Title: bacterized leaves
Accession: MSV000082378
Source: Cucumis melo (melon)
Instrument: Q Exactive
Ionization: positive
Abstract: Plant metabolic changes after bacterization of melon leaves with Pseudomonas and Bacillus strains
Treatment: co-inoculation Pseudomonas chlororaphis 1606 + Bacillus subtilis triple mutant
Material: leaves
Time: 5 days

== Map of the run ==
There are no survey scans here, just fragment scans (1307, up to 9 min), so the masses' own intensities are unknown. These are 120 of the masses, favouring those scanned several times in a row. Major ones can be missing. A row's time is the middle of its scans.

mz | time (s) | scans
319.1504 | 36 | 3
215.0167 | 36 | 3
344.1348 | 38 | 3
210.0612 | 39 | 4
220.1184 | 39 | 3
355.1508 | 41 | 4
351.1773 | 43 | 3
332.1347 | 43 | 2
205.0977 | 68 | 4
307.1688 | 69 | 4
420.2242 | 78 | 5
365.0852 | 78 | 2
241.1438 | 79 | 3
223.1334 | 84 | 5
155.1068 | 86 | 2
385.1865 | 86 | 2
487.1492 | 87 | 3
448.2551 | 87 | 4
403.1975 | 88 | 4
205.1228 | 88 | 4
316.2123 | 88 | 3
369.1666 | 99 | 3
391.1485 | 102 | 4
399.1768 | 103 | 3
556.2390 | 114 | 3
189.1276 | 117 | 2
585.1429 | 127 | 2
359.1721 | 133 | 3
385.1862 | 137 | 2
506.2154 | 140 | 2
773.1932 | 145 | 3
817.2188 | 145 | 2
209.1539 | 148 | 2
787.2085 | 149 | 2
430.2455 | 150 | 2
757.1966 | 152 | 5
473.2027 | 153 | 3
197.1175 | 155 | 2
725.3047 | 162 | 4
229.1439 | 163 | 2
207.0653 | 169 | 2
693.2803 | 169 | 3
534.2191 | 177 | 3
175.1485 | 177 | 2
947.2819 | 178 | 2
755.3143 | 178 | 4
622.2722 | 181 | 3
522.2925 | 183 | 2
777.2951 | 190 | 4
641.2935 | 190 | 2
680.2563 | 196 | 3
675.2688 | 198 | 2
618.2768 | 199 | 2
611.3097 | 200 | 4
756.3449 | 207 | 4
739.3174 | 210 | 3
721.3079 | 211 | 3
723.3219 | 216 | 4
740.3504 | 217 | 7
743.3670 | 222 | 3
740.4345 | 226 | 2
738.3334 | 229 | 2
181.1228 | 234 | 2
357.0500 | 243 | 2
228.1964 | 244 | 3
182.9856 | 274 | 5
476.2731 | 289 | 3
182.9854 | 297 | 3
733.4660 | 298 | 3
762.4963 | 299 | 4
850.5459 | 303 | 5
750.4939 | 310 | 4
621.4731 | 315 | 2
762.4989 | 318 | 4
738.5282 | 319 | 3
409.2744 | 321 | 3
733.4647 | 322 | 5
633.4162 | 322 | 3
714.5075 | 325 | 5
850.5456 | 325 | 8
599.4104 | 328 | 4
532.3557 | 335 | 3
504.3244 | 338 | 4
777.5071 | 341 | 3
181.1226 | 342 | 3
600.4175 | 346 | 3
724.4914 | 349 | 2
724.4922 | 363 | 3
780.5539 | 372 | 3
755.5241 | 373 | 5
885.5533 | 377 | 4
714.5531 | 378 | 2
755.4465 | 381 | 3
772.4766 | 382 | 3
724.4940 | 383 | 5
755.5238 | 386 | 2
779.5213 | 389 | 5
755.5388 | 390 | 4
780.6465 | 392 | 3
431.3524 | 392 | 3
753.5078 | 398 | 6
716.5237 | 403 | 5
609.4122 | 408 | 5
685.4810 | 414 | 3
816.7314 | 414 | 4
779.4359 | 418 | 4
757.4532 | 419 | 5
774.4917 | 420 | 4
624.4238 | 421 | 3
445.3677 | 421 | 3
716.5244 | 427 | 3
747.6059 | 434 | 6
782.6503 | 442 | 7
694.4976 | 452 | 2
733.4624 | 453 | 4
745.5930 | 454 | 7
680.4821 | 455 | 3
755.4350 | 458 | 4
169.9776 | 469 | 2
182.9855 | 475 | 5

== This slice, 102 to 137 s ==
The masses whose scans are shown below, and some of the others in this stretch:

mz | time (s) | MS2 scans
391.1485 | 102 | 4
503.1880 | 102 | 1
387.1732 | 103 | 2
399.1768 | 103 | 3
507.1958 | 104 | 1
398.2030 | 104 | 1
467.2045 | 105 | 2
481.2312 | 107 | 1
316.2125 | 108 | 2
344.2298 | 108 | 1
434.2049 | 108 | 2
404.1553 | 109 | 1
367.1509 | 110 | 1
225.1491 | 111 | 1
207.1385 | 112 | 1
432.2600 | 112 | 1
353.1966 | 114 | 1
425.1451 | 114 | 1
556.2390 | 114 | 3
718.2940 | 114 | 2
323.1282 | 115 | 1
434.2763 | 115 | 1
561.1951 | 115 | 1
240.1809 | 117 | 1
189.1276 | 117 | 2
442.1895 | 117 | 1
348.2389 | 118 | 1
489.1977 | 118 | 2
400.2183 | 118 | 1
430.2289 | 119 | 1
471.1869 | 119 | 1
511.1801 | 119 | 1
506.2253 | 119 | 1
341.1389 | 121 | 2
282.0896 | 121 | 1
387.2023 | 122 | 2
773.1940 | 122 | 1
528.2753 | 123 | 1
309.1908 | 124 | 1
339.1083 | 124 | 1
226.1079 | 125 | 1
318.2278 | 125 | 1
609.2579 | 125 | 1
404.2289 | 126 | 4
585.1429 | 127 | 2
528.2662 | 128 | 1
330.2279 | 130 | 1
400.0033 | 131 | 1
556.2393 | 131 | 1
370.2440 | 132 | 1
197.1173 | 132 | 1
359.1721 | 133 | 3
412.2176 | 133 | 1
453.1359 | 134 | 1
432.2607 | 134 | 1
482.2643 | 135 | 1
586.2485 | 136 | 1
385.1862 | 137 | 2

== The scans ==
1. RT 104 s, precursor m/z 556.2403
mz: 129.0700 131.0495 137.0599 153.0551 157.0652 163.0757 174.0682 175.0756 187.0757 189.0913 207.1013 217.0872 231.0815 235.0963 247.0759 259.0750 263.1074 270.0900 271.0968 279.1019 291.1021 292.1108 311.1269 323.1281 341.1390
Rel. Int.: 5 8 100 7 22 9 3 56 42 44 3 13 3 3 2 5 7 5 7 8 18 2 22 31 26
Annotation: Level 2: C26H34O12 | [M+NH4]+ | COc1cc(C(O)C2COC(c3ccc(OC4OC(CO)C(O)C(O)C4O)c(OC)c3)C2CO)ccc1O Stereochemistry is not determined.
Peak assignments:
- 137.0599 = C8H9O2+
- 153.0551 = C8H9O3+
- 157.0652 = C11H9O+
- 163.0757 = C10H11O2+
- 175.0756 = C11H11O2+
- 187.0757 = C12H11O2+
- 189.0913 = C12H13O2+
- 207.1013 = C12H15O3+
- 217.0872 = C13H13O3+
- 271.0968 = C16H15O4+
- 279.1019 = C18H15O3+
- 291.1021 = C19H15O3+

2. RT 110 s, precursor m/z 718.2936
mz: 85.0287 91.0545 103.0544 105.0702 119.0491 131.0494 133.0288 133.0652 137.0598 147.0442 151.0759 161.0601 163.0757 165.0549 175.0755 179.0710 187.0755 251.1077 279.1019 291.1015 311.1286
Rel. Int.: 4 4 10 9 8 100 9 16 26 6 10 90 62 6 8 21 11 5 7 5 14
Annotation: C32H48NO17+; most likely C32H44O17 as [M+NH4]+. No structure assigned.
Peak assignments:
- 91.0545 = C7H7+
- 103.0544 = C8H7+
- 105.0702 = C8H9+
- 119.0491 = C8H7O+
- 131.0494 = C9H7O+
- 133.0288 = C8H5O2+
- 133.0652 = C9H9O+
- 137.0598 = C8H9O2+
- 147.0442 = C9H7O2+
- 151.0759 = C9H11O2+
- 161.0601 = C10H9O2+
- 163.0757 = C10H11O2+
- 165.0549 = C9H9O3+
- 175.0755 = C11H11O2+
- 179.0710 = C10H11O3+
- 187.0755 = C12H11O2+
- 251.1077 = C17H15O2+
- 279.1019 = C18H15O3+
- 291.1015 = C19H15O3+
- 311.1286 = C19H19O4+
Possible structures for C32H44O17 [M+NH4]+ (probability):
- COc1cc(C=CCOC2OC(CO)C(O)C(O)C2O)ccc1OC(CO)C(O)c1ccc(OC2OC(CO)C(O)C(O)C2O)c(OC)c1 14%
- COc1cc(C=CCO)ccc1OC(CO)C(OC1OC(CO)C(O)C(O)C1O)c1ccc(OC2OC(CO)C(O)C(O)C2O)c(OC)c1 (in silico) 3%
- none of these 83%

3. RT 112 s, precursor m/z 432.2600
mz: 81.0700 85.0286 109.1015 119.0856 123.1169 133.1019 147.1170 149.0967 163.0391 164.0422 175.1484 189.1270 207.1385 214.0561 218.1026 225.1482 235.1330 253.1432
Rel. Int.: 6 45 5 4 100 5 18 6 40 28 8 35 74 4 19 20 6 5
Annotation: C21H38NO8+; most likely C21H34O8 as [M+NH4]+. No structure assigned.
Peak assignments:
- 81.0700 = C6H9+
- 85.0286 = C4H5O2+
- 109.1015 = C8H13+
- 119.0856 = C9H11+
- 123.1169 = C9H15+
- 133.1019 = C10H13+
- 147.1170 = C11H15+
- 149.0967 = C10H13O+
- 163.0391 = C9H7O3+
- 175.1484 = C13H19+
- 189.1270 = C13H17O+
- 207.1385 = C13H19O2+
- 218.1026 = C9H16NO5+
- 225.1482 = C13H21O3+
- 235.1330 = C14H19O3+
- 253.1432 = C14H21O4+ loss of C7H17NO4

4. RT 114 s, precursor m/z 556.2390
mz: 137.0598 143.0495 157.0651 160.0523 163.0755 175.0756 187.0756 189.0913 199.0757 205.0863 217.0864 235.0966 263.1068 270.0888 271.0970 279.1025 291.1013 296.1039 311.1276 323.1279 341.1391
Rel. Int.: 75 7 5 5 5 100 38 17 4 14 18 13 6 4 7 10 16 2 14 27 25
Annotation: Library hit: C1(c2ccc(OC3OC(CO)C(O)C(O)C3O)c(OC)c2)OCC(C(O)c2ccc(O)c(OC)c2)C1CO; C26H34O12; [M+NH4]+. Stereochemistry is not determined.
Peak assignments:
- 137.0598 = C8H9O2+
- 157.0651 = C11H9O+
- 163.0755 = C10H11O2+
- 175.0756 = C11H11O2+
- 187.0756 = C12H11O2+
- 189.0913 = C12H13O2+
- 205.0863 = C12H13O3+
- 217.0864 = C13H13O3+
- 271.0970 = C16H15O4+
- 279.1025 = C18H15O3+
- 291.1013 = C19H15O3+

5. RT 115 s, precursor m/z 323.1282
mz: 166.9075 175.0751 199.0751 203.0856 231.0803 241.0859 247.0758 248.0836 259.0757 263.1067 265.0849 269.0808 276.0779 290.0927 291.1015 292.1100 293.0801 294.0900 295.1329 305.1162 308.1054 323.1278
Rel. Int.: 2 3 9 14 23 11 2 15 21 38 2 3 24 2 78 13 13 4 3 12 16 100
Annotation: The ion is C20H19O4+.
Peak assignments:
- 199.0751 = C13H11O2+ loss of C7H8O2
- 203.0856 = C16H11+ loss of C4H8O4
- 231.0803 = C17H11O+ loss of C3H8O3
- 241.0859 = C15H13O3+ loss of C5H6O
- 248.0836 = C17H12O2+•
- 259.0757 = C18H11O2+
- 263.1067 = C18H15O2+ loss of C2H4O2
- 269.0808 = C16H13O4+ loss of C4H6
- 276.0779 = C18H12O3+•
- 291.1015 = C19H15O3+ loss of CH4O
- 292.1100 = C19H16O3+•
- 293.0801 = C18H13O4+ loss of C2H6
- 308.1054 = C19H16O4+•
- 323.1278 = C20H19O4+ precursor

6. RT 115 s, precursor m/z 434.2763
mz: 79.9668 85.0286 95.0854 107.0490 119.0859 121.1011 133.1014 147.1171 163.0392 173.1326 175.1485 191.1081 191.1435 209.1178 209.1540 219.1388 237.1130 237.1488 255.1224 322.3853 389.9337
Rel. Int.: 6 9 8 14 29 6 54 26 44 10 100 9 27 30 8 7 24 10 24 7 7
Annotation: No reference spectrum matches. No confident formula. By mass alone: 173.1326 C13H17+, 147.1171 C11H15+, 133.1014 C10H13+, 121.1011 C9H13+, 119.0859 C9H11+, 95.0854 C7H11+, 85.0286 C4H5O2+.

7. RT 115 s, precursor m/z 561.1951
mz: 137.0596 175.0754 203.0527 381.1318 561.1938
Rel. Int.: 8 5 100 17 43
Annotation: Comes out with scan 1, and the two masses fit one molecule, C26H34O12, as [M+NH4]+ there and [M+Na]+ here. Going by this scan only: [M+Na]+, C26H34O12, c1(C2OCC(C(OC3OC(CO)C(O)C(O)C3O)c3ccc(O)c(OC)c3)C2CO)ccc(O)c(OC)c1, Tanegoside (Not validated) [level 2] Regioisomers cannot be ruled out by MS2.
Peak assignments:
- 137.0596 = C8H9O2+
- 175.0754 = C11H11O2+
- 203.0527 = C6H12NaO6+
- 381.1318 = C20H22NaO6+ loss of C6H12O6
- 561.1938 = C26H34NaO12+ precursor

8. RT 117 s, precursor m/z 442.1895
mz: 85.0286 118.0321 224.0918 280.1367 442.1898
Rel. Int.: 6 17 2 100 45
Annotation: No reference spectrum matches. Tentative formulas, best first: C21H32NO7S+ 0.27. Neutral losses: C6H10O5 to 280.1367. By mass alone: 85.0286 C4H5O2+.

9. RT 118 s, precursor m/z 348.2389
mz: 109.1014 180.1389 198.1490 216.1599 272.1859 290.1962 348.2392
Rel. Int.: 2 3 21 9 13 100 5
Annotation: Tentative composition C17H34NO6+. Another ion of the same compound would help confirm this.
Peak assignments:
- 198.1490 = C11H20NO2+ loss of C6H14O4
- 216.1599 = C11H22NO3+ loss of C6H12O3
- 272.1859 = C14H26NO4+ loss of C3H8O2
- 290.1962 = C14H28NO5+ loss of C3H6O
- 348.2392 = C17H34NO6+ precursor

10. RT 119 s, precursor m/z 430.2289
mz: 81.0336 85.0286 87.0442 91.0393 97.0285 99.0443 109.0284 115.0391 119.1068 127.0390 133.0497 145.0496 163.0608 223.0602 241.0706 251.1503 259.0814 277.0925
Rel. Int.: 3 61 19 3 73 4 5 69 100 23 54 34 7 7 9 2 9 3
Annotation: Level 3: related to the [M+NH4]+ ion of 3-Hexenylvicianoside, CCC=CCCOC1OC(COC2OCC(O)C(O)C2O)C(O)C(O)C1O, with +H2O (+18.0106 Da). Ion formula C17H36NO11+. The link is tentative.
Peak assignments:
- 85.0286 = C4H5O2+
- 87.0442 = C4H7O2+
- 91.0393 = C3H7O3+
- 97.0285 = C5H5O2+
- 99.0443 = C5H7O2+
- 109.0284 = C6H5O2+
- 115.0391 = C5H7O3+
- 119.1068 = C6H15O2+
- 127.0390 = C6H7O3+
- 133.0497 = C5H9O4+
- 145.0496 = C6H9O4+
- 163.0608 = C6H11O5+
- 223.0602 = C11H11O5+
- 251.1503 = C11H23O6+ loss of C6H13NO5

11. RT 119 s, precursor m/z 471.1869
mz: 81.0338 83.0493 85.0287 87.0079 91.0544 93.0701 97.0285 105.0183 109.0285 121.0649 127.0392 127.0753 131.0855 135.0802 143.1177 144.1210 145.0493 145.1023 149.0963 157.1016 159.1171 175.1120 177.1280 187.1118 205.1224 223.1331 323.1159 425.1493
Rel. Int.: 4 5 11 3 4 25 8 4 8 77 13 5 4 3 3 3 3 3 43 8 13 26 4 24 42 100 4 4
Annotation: Tentative composition C22H31O11+.
Peak assignments:
- 81.0338 = C5H5O+
- 83.0493 = C5H7O+
- 85.0287 = C4H5O2+
- 91.0544 = C7H7+
- 93.0701 = C7H9+
- 97.0285 = C5H5O2+
- 109.0285 = C6H5O2+
- 121.0649 = C8H9O+
- 127.0392 = C6H7O3+
- 127.0753 = C7H11O2+
- 149.0963 = C10H13O+
- 157.1016 = C12H13+
- 159.1171 = C12H15+
- 175.1120 = C12H15O+
- 187.1118 = C13H15O+
- 205.1224 = C13H17O2+
- 223.1331 = C13H19O3+

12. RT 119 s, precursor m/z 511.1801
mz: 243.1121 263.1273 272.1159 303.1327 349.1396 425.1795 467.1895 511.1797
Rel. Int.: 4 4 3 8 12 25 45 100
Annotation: C22H32NaO12+; most likely C22H32O12 as [M+Na]+. No structure assigned.
Peak assignments:
- 263.1273 = C15H19O4+
- 425.1795 = C19H30NaO9+ loss of C3H2O3
- 467.1895 = C21H32NaO10+ loss of CO2
- 511.1797 = C22H32NaO12+ precursor

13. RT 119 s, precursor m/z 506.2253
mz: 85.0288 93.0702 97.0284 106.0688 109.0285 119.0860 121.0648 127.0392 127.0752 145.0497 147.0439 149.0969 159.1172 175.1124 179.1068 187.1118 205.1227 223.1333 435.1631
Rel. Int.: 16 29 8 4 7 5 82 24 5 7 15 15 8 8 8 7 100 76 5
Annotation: Appears at about the same time as scan 12, and the two masses fit one molecule, C22H32O12, as [M+Na]+ there and [M+NH4]+ here. Going by this scan only: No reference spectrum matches. Tentative formulas, best first: C22H36NO12+ 0.46. By mass alone: 159.1172 C12H15+, 149.0969 C10H13O+, 145.0497 C6H9O4+, 127.0392 C6H7O3+, 121.0648 C8H9O+, 109.0285 C6H5O2+, 97.0284 C5H5O2+, 93.0702 C7H9+, 85.0288 C4H5O2+.

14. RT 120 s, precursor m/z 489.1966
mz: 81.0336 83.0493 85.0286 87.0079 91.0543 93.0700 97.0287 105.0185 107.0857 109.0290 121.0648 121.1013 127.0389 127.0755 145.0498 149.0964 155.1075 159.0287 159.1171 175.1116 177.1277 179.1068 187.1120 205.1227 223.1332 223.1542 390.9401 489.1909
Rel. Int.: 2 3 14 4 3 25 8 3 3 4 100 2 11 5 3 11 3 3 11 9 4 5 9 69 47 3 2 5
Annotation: Elutes with scan 12, and together they fit one molecule, C22H32O12, as [M+Na]+ there and [M+H]+ here. The ion is then C22H33O12+.
Peak assignments:
- 85.0286 = C4H5O2+
- 93.0700 = C7H9+
- 97.0287 = C5H5O2+
- 121.0648 = C8H9O+
- 127.0389 = C6H7O3+
- 127.0755 = C7H11O2+
- 149.0964 = C10H13O+
- 159.1171 = C12H15+
- 175.1116 = C12H15O+
- 179.1068 = C11H15O2+
- 187.1120 = C13H15O+
- 205.1227 = C13H17O2+
- 223.1332 = C13H19O3+

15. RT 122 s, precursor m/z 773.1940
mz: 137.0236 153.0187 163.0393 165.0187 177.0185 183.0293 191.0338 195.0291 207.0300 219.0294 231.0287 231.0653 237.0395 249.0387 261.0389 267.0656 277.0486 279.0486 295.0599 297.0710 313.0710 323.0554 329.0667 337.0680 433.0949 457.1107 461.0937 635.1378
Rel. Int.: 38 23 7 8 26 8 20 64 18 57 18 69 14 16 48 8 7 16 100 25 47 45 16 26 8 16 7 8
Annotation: C36H37O19+; most likely C36H36O19 as [M+H]+. No structure assigned.
Peak assignments:
- 137.0236 = C7H5O3+
- 153.0187 = C7H5O4+
- 163.0393 = C9H7O3+
- 165.0187 = C8H5O4+
- 177.0185 = C9H5O4+
- 183.0293 = C8H7O5+
- 191.0338 = C10H7O4+
- 195.0291 = C9H7O5+
- 207.0300 = C10H7O5+
- 219.0294 = C11H7O5+
- 231.0287 = C12H7O5+
- 231.0653 = C13H11O4+
- 237.0395 = C11H9O6+
- 249.0387 = C12H9O6+
- 261.0389 = C13H9O6+
- 267.0656 = C16H11O4+
- 295.0599 = C17H11O5+
- 313.0710 = C17H13O6+
- 323.0554 = C18H11O6+
- 329.0667 = C17H13O7+
- 461.0937 = C18H21O14+
- 635.1378 = C32H27O14+ loss of C4H10O5

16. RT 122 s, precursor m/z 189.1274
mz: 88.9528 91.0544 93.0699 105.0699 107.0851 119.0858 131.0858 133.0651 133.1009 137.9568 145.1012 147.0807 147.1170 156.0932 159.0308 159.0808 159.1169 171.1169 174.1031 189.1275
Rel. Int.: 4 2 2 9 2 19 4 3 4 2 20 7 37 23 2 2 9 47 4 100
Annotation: The ion is C13H17O+.
Peak assignments:
- 91.0544 = C7H7+ loss of C6H10O
- 93.0699 = C7H9+ loss of C6H8O
- 105.0699 = C8H9+ loss of C5H8O
- 107.0851 = C8H11+ loss of C5H6O
- 119.0858 = C9H11+ loss of C4H6O
- 131.0858 = C10H11+ loss of C3H6O
- 133.0651 = C9H9O+ loss of C4H8
- 133.1009 = C10H13+ loss of C3H4O
- 145.1012 = C11H13+ loss of C2H4O
- 147.0807 = C10H11O+ loss of C3H6
- 147.1170 = C11H15+ loss of C2H2O
- 156.0932 = C12H12+•
- 159.0808 = C11H11O+ loss of C2H6
- 159.1169 = C12H15+ loss of CH2O
- 171.1169 = C13H15+ loss of H2O
- 189.1275 = C13H17O+ precursor

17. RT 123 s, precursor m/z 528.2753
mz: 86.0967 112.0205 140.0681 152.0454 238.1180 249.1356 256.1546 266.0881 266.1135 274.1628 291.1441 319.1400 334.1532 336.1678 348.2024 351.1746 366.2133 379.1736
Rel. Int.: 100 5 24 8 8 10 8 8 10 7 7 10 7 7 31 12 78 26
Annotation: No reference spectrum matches. No confident formula. By mass alone: 152.0454 C6H6N3O2+, 86.0967 C5H12N+. Commonly read as 86.0967 (leucine or isoleucine immonium), though other structures fit.

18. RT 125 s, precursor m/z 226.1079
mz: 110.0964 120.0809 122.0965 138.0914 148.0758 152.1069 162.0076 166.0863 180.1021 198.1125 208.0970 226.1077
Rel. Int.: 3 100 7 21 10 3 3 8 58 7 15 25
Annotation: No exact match. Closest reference: 3-[5-acetyl-4-(carboxymethyl)-1H-pyrrol-3-yl]propanoic acid, CC(=O)c1[nH]cc(CCC(=O)O)c1CC(=O)O ([M+H]+ 240.0866), shifted by -13.9793 (+H2 -O). Formula C11H15NO4, [M+H]+. The link is tentative.
Peak assignments:
- 110.0964 = C7H12N+ loss of C4H4O4
- 120.0809 = C8H10N+ loss of C3H6O4
- 138.0914 = C8H12NO+ loss of C3H4O3
- 148.0758 = C9H10NO+ loss of C2H6O3
- 166.0863 = C9H12NO2+ loss of C2H4O2
- 180.1021 = C10H14NO2+ loss of CH2O2
- 208.0970 = C11H14NO3+ loss of H2O
- 226.1077 = C11H16NO4+ precursor

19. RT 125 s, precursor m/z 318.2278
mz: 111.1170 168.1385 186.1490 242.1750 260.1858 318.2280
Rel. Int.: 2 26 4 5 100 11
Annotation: Tentative composition C16H32NO5+.
Peak assignments:
- 168.1385 = C10H18NO+ loss of C6H14O4
- 186.1490 = C10H20NO2+ loss of C6H12O3
- 242.1750 = C13H24NO3+ loss of C3H8O2
- 260.1858 = C13H26NO4+ loss of C3H6O
- 318.2280 = C16H32NO5+ precursor

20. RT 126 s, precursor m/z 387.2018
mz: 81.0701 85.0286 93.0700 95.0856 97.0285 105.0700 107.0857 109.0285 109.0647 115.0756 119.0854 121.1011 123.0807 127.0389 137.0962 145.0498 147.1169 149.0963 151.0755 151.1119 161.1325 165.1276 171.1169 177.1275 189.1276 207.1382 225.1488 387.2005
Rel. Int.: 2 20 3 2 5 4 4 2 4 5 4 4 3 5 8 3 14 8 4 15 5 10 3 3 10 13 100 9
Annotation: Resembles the [M+H]+ spectrum of Megastigm-5-en-4-one 9-glucoside (CC1=C(CCC(C)OC2OC(CO)C(O)C(O)C2O)C(C)(C)CCC1=O, m/z 373.2221); the precursor differs by +O -H2. So [M+H]+ of C19H30O8. The scaffold is a hypothesis.
Peak assignments:
- 81.0701 = C6H9+
- 85.0286 = C4H5O2+
- 93.0700 = C7H9+
- 95.0856 = C7H11+
- 97.0285 = C5H5O2+
- 105.0700 = C8H9+
- 107.0857 = C8H11+
- 109.0647 = C7H9O+
- 119.0854 = C9H11+
- 121.1011 = C9H13+
- 123.0807 = C8H11O+
- 127.0389 = C6H7O3+
- 137.0962 = C9H13O+
- 145.0498 = C6H9O4+
- 147.1169 = C11H15+
- 149.0963 = C10H13O+
- 151.0755 = C9H11O2+
- 165.1276 = C11H17O+
- 189.1276 = C13H17O+ loss of C6H14O7
- 207.1382 = C13H19O2+ loss of C6H12O6
- 225.1488 = C13H21O3+ loss of C6H10O5
- 387.2005 = C19H31O8+ precursor

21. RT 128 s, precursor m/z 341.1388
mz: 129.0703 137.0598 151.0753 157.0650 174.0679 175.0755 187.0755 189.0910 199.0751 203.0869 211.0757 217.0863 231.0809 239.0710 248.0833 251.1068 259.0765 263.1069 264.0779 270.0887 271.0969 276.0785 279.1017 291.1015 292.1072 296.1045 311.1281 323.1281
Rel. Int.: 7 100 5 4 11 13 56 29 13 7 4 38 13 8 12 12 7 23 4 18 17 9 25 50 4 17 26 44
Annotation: The ion is C20H21O5+.
Peak assignments:
- 129.0703 = C10H9+
- 137.0598 = C8H9O2+
- 151.0753 = C9H11O2+ loss of C11H10O3
- 157.0650 = C11H9O+ loss of C9H12O4
- 174.0679 = C11H10O2+•
- 175.0755 = C11H11O2+ loss of C9H10O3
- 187.0755 = C12H11O2+ loss of C8H10O3
- 189.0910 = C12H13O2+ loss of C8H8O3
- 199.0751 = C13H11O2+ loss of C7H10O3
- 211.0757 = C14H11O2+ loss of C6H10O3
- 217.0863 = C13H13O3+ loss of C7H8O2
- 231.0809 = C17H11O+
- 239.0710 = C15H11O3+ loss of C5H10O2
- 248.0833 = C17H12O2+•
- 251.1068 = C17H15O2+ loss of C3H6O3
- 259.0765 = C18H11O2+
- 263.1069 = C18H15O2+ loss of C2H6O3
- 270.0887 = C16H14O4+•
- 271.0969 = C16H15O4+ loss of C4H6O
- 279.1017 = C18H15O3+ loss of C2H6O2
- 291.1015 = C19H15O3+
- 296.1045 = C18H16O4+•
- 311.1281 = C19H19O4+ loss of CH2O
- 323.1281 = C20H19O4+ loss of H2O

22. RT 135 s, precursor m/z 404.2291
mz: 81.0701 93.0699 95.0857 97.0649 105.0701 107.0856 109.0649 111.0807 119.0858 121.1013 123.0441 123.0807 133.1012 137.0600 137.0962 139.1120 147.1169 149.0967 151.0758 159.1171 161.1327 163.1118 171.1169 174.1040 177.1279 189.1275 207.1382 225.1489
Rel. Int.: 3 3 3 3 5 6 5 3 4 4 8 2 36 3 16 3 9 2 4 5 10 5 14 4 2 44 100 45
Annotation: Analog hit: a known compound | CC(=O)CCC1=C(C)C(OC2OC(CO)C(O)C(O)C2O)C(O)CC1(C)C | [M+NH4]+ | delta -2.0157 | -H2. That gives C19H30O8 ([M+NH4]+). The scaffold is a hypothesis.
Peak assignments:
- 81.0701 = C6H9+
- 93.0699 = C7H9+
- 95.0857 = C7H11+
- 97.0649 = C6H9O+
- 105.0701 = C8H9+
- 107.0856 = C8H11+
- 109.0649 = C7H9O+
- 119.0858 = C9H11+
- 121.1013 = C9H13+
- 123.0807 = C8H11O+
- 133.1012 = C10H13+
- 147.1169 = C11H15+
- 149.0967 = C10H13O+
- 161.1327 = C12H17+
- 171.1169 = C13H15+
- 177.1279 = C12H17O+
- 189.1275 = C13H17O+
- 207.1382 = C13H19O2+ loss of C6H15NO6
- 225.1489 = C13H21O3+ loss of C6H13NO5

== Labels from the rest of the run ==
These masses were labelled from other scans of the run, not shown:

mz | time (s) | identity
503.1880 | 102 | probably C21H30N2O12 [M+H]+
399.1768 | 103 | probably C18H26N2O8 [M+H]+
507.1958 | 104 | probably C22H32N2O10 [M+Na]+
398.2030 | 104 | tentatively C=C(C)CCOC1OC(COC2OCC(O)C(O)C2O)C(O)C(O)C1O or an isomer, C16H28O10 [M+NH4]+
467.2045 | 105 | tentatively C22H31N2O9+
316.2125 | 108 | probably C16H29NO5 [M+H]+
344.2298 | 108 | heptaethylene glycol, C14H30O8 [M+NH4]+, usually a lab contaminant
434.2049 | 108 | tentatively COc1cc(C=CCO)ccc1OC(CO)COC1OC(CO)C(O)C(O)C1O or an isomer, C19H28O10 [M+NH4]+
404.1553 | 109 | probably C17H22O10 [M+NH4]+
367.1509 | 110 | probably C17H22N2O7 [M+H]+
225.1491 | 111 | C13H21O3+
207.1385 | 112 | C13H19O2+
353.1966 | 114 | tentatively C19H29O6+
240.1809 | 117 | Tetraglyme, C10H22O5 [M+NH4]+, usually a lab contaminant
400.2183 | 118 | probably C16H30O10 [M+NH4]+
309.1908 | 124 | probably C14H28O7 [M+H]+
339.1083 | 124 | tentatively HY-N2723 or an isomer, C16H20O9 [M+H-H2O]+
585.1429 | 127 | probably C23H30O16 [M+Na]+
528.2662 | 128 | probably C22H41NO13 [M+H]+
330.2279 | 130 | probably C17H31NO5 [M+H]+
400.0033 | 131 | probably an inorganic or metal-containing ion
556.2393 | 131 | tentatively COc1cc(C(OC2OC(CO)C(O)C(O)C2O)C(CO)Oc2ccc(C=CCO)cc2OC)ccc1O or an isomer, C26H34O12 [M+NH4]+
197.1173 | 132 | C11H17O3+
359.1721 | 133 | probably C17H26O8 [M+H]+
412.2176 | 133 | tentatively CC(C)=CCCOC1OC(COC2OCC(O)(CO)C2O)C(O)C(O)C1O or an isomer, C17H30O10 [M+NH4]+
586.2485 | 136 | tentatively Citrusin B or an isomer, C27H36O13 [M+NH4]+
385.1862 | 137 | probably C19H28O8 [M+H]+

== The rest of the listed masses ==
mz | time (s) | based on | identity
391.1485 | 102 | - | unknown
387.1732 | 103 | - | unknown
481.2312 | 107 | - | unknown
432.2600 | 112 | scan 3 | probably C21H34O8 [M+NH4]+
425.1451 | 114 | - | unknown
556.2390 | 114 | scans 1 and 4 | putatively COc1cc(C(O)C2COC(c3ccc(OC4OC(CO)C(O)C(O)C4O)c(OC)c3)C2CO)ccc1O or an isomer, C26H34O12 [M+NH4]+
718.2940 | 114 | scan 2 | probably C32H44O17 [M+NH4]+
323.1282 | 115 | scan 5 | C20H19O4+
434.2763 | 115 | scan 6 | unknown
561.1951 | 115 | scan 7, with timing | putatively Tanegoside (Not validated) or an isomer, C26H34O12 [M+Na]+, though it may just be [M+Na]+ of the molecule that gives 556.2390 (C26H34O12)
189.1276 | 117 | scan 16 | C13H17O+
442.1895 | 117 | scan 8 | unknown
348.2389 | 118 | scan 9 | tentatively C17H34NO6+
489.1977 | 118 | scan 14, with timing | probably [M+H]+ of the molecule that gives 511.1801 (C22H32O12)
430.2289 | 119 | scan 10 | C17H36NO11+
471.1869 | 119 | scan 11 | tentatively C22H31O11+
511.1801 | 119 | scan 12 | probably C22H32O12 [M+Na]+
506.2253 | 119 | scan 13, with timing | probably [M+NH4]+ of the molecule that gives 511.1801 (C22H32O12)
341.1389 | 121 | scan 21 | C20H21O5+
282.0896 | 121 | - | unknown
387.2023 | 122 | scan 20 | probably C19H30O8 [M+H]+
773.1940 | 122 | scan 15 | probably C36H36O19 [M+H]+
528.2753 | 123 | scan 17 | unknown
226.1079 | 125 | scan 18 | probably C11H15NO4 [M+H]+
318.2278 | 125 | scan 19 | tentatively C16H32NO5+
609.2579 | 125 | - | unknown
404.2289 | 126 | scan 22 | probably C19H30O8 [M+NH4]+
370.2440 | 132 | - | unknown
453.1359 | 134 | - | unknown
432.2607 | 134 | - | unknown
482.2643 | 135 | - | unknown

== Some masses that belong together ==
- At 119 s, 3 masses probably come from one molecule, C22H32O12: 511.1801 [M+Na]+, 489.1977 [M+H]+ and 506.2253 [M+NH4]+.